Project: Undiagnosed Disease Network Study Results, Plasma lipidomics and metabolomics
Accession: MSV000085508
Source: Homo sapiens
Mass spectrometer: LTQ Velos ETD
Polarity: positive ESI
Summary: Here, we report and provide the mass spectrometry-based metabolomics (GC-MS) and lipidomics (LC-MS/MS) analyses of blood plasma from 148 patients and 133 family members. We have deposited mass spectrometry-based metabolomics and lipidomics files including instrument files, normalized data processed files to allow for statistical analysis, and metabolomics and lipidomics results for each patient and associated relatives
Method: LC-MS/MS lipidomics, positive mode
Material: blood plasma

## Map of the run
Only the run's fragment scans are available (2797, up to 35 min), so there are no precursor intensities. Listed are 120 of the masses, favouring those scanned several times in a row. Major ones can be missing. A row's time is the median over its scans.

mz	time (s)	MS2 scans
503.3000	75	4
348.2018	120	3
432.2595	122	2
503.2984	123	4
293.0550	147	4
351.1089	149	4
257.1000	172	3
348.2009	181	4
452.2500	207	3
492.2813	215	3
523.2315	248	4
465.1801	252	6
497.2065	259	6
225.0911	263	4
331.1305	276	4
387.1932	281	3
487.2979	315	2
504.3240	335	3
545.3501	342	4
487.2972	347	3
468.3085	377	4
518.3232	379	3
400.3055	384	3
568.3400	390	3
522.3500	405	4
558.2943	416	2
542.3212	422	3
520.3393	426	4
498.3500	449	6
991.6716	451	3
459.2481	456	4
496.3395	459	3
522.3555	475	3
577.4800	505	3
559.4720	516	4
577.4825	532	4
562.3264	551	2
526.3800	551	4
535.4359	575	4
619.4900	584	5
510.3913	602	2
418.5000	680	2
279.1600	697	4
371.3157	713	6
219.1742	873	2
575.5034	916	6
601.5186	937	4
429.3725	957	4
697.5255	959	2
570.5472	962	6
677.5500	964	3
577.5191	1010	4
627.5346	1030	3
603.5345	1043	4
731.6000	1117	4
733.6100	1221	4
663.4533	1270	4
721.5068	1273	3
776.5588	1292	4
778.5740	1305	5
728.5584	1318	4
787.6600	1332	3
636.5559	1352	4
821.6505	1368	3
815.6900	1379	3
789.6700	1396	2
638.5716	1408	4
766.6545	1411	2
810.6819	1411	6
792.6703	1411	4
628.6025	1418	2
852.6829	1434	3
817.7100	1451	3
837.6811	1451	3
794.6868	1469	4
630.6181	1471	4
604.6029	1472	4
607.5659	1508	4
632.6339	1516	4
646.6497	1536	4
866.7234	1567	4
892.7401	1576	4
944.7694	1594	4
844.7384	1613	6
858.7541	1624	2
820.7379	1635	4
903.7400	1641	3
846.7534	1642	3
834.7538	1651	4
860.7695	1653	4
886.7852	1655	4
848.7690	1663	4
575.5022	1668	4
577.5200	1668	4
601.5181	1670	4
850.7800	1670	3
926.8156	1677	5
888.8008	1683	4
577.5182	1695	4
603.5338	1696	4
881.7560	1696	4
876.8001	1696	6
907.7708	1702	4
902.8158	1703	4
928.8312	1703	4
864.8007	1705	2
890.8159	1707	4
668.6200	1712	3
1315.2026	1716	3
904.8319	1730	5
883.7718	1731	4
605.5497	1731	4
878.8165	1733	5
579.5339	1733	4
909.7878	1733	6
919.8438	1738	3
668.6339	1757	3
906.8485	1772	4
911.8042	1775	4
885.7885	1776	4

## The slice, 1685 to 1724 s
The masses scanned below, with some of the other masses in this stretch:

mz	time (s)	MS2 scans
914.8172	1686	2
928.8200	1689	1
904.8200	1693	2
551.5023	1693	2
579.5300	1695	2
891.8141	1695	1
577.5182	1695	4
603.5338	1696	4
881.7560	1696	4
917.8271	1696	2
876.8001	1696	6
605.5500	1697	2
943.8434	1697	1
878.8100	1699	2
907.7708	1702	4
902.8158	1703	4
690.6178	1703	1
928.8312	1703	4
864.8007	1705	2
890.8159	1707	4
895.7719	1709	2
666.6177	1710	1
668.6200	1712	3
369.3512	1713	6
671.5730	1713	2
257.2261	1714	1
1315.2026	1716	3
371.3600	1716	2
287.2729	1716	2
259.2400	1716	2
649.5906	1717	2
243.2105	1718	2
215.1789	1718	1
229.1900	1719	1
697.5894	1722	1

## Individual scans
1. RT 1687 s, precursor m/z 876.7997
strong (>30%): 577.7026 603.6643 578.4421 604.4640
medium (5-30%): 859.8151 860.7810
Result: Ion formula probably C55H106NO6+. This scan alone may not settle the call.

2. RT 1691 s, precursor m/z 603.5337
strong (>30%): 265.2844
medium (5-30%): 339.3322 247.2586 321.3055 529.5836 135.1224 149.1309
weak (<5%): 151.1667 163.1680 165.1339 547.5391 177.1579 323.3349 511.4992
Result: Ion formula probably C39H71O4+. Some main peaks are unassigned, so the spectrum may be mixed.

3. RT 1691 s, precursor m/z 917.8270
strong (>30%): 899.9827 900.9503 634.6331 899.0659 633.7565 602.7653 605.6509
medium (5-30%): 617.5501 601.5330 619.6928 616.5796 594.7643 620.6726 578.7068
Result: Ion formula probably C57H109N2O6+. This scan alone may not settle the call.

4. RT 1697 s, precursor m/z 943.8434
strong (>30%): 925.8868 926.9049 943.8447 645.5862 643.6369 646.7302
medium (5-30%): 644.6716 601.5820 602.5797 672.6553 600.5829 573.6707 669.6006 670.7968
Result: Ion formula probably C59H111N2O6+. This ion alone may not settle the call.

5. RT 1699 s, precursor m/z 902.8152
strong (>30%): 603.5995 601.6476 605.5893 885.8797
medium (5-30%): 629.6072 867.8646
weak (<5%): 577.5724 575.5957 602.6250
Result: Ion formula probably C57H108NO6+.

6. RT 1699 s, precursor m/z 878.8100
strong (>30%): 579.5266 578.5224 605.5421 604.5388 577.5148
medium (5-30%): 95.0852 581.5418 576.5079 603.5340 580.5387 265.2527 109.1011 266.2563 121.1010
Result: Ion formula probably C55H106NO6+. What was isolated is the M+2 isotope of that ion.

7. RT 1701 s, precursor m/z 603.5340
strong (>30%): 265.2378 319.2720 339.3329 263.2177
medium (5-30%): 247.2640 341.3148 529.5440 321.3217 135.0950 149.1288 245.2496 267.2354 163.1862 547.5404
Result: Ion formula probably C39H71O4+. Some main peaks are unassigned, so the spectrum may be mixed.

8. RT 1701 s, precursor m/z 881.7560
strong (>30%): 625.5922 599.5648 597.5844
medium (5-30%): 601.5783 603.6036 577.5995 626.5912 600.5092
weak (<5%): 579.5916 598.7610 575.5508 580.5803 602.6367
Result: Ion C55H102NaO6+, likely [M+Na]+ of C55H102O6; structure open. Estimated probability 0.90. Class: Glycerolipids. This scan alone may not settle the call.
Fragment ions:
- 597.5844 C38H77O4+
- 601.5783 C37H77O5+
- 603.6036 C39H80NaO2+

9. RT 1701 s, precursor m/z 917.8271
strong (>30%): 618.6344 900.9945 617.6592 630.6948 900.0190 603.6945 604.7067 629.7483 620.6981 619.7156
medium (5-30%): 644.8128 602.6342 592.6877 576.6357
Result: Ion formula probably C57H109N2O6+. This ion alone may not settle the call.

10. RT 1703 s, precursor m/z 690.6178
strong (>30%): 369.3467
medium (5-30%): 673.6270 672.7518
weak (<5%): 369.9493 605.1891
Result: Ion formula probably C47H80NO2+. Some main peaks are unassigned, so the spectrum may be mixed.

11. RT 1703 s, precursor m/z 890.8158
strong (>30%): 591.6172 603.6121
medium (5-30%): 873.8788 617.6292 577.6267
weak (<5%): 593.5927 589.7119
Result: The ion is C56H108NO6+. This scan alone may not settle the call.

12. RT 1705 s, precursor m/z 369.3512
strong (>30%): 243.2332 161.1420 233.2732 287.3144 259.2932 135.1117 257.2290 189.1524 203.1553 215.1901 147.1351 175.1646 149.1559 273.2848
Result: The ion is C27H45+. This scan alone may not settle the call. Some main peaks are unassigned, so the spectrum may be mixed.

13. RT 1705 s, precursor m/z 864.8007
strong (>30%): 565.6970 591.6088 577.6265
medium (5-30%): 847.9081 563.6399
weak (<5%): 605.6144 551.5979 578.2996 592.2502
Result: Ion formula probably C54H106NO6+. Estimated probability 0.72.
Fragment ions:
- 577.6265 C40H81O+
- 591.6088 C40H79O2+

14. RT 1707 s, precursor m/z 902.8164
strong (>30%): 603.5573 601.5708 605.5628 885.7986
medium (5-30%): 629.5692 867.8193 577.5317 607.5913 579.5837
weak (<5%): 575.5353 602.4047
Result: Ion formula probably C57H108NO6+.

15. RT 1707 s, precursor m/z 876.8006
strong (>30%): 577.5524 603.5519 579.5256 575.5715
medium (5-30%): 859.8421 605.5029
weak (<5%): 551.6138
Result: Appears at about the same time as scan 8, and together they fit one molecule, C55H102O6, as [M+Na]+ there and [M+NH4]+ here. The ion is then C55H106NO6+.

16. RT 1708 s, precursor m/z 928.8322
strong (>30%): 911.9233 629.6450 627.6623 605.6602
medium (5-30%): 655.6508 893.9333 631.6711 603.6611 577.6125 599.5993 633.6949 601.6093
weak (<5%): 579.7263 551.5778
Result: Ion formula probably C59H110NO6+.

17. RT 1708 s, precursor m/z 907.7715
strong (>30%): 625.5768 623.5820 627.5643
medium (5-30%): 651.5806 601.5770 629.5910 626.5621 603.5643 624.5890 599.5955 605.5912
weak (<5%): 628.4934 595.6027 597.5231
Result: The ion is C57H104NaO6+. This scan alone may not settle the call.

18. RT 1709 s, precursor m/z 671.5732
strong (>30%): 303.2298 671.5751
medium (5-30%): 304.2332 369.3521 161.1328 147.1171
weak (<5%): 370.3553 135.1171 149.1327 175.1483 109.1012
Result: Tentatively the lipid CE 18:2 (C45H76O2, [M+Na]+). Estimated probability 0.57.
Fragment ions:
- 147.1171 C11H15+
- 161.1328 C12H17+
- 303.2298 C18H32NaO2+
- 369.3521 C27H45+
- 671.5751 C45H76NaO2+ (precursor)

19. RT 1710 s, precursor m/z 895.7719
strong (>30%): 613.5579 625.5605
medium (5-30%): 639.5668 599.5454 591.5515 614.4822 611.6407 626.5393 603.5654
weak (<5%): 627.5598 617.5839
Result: Ion C56H104NaO6+, likely [M+Na]+ of C56H104O6; structure open. Estimated probability 0.92. Class: Glycerolipids. This scan alone may not settle the call.
Fragment ions:
- 613.5579 C41H73O3+
- 639.5668 C41H76NaO3+

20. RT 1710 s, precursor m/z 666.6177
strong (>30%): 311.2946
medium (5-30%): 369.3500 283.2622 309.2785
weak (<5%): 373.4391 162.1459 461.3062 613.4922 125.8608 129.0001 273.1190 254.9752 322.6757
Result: Elutes with scan 18, and together they fit one molecule, C45H76O2, as [M+Na]+ there and [M+NH4]+ here. That would make the ion C45H80NO2+.
Fragment ions:
- 283.2622 C18H35O2+
- 309.2785 C20H37O2+
- 311.2946 C20H39O2+

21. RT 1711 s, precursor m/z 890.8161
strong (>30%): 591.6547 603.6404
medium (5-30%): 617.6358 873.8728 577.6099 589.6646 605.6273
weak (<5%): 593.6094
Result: Appears at about the same time as scan 19, and the two masses fit one molecule, C56H104O6, as [M+Na]+ there and [M+NH4]+ here. So this ion is probably C56H108NO6+.

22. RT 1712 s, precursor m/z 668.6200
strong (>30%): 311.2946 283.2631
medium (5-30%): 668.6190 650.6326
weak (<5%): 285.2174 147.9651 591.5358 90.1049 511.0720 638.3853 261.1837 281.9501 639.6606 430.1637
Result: Ion formula probably C41H82NO5+.
Fragment ions:
- 283.2631 C18H35O2+
- 311.2946 C20H39O2+
- 591.5358 C38H71O4+
- 668.6190 C41H82NO5+ (precursor)

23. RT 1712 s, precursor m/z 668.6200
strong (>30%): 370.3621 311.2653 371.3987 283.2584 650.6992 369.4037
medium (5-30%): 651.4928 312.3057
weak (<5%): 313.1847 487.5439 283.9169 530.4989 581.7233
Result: Ion formula probably C41H82NO5+. Some main peaks are unassigned, so the spectrum may be mixed.

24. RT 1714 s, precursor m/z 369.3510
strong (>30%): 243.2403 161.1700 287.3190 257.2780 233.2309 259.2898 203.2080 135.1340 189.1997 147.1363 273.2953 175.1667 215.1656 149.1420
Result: The ion is C27H45+. This scan alone may not settle the call. Some main peaks are unassigned, so the spectrum may be mixed.

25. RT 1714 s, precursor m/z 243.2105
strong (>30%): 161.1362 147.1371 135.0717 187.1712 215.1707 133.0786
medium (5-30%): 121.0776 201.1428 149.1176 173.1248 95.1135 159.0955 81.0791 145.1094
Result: The ion is C18H27+. This scan alone may not settle the call. Some main peaks are unassigned, so the spectrum may be mixed.

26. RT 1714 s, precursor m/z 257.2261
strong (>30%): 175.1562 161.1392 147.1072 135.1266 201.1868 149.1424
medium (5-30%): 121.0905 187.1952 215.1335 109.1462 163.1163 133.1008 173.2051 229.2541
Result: The ion is C19H29+. This scan alone may not settle the call. Some main peaks are unassigned, so the spectrum may be mixed.

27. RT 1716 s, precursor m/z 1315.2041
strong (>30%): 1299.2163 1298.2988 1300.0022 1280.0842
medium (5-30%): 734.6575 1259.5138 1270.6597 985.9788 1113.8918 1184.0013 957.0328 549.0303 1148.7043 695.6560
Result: Ion formula probably C90H156NO4+. This ion alone may not settle the call. Some main peaks are unassigned, so the spectrum may be mixed.

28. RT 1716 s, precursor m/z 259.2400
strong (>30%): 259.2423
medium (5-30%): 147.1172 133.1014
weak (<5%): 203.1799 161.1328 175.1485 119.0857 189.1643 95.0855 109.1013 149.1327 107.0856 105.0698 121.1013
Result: Low-mass fragments fit 109.1013 C8H13+, 105.0698 C8H9+, 95.0855 C7H11+.

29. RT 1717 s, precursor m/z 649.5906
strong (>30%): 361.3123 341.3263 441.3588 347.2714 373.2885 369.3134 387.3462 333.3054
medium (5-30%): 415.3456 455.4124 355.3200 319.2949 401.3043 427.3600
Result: Comes out with scan 18, and together they fit one molecule, C45H76O2, as [M+Na]+ there and [M+H]+ here. That would make the ion C45H77O2+.

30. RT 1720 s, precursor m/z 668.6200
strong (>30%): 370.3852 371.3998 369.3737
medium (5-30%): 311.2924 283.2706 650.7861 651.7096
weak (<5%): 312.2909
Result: Ion formula probably C41H82NO5+.

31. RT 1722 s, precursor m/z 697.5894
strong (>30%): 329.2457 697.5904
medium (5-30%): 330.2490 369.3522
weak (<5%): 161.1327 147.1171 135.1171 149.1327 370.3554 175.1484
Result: Ion C47H78NaO2+, likely [M+Na]+ of C47H78O2; structure open. Estimated probability 0.94. Class: Steroids and steroid derivatives.
Fragment ions:
- 329.2457 C20H34NaO2+
- 369.3522 C27H45+
- 697.5904 C47H78NaO2+ (precursor)

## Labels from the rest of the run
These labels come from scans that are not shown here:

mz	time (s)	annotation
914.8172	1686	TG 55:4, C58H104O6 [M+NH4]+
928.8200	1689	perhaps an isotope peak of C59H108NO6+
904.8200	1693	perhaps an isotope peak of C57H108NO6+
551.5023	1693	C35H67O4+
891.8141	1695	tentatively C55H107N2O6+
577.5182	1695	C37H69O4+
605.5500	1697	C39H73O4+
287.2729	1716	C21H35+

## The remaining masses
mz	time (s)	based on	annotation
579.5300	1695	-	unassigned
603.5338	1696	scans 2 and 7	tentatively C39H71O4+ (the spectrum may be mixed)
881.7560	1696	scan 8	probably C55H102O6 [M+Na]+
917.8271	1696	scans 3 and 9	tentatively C57H109N2O6+
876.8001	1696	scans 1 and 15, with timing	probably [M+NH4]+ of the molecule that gives 881.7560 (C55H102O6)
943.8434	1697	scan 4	tentatively C59H111N2O6+
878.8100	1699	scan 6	perhaps an isotope peak of C55H106NO6+
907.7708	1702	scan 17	probably C57H104NaO6+
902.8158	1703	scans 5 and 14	tentatively C57H108NO6+
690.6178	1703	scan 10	tentatively C47H80NO2+ (the spectrum may be mixed)
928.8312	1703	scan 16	tentatively C59H110NO6+
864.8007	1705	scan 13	tentatively C54H106NO6+
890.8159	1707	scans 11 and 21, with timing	probably [M+NH4]+ of the molecule that gives 895.7719 (C56H104O6)
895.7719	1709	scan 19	probably C56H104O6 [M+Na]+
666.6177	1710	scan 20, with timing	probably [M+NH4]+ of the molecule that gives 671.5730 (tentatively CE 18:2)
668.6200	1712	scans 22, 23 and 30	tentatively C41H82NO5+
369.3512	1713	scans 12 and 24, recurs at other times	probably C27H45+ (the spectrum may be mixed) (perhaps background, or a peak's tail)
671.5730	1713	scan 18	tentatively CE 18:2, C45H76O2 [M+Na]+
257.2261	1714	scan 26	probably C19H29+ (the spectrum may be mixed)
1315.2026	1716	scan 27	tentatively C90H156NO4+ (the spectrum may be mixed)
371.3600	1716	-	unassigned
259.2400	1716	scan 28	unassigned
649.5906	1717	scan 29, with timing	probably [M+H]+ of the molecule that gives 671.5730 (tentatively CE 18:2)
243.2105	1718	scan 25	probably C18H27+ (the spectrum may be mixed)
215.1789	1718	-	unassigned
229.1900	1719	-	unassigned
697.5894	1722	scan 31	probably C47H78O2 [M+Na]+

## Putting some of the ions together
- At 1696 s, 2 masses probably come from one molecule, C55H102O6: 881.7560 [M+Na]+ and 876.8001 [M+NH4]+.
- At 1709 s, 2 masses probably come from one molecule, C56H104O6: 895.7719 [M+Na]+ and 890.8159 [M+NH4]+.
- At 1713 s, 3 masses probably come from one molecule, tentatively CE 18:2 (C45H76O2): 671.5730 [M+Na]+, 649.5906 [M+H]+ and 666.6177 [M+NH4]+.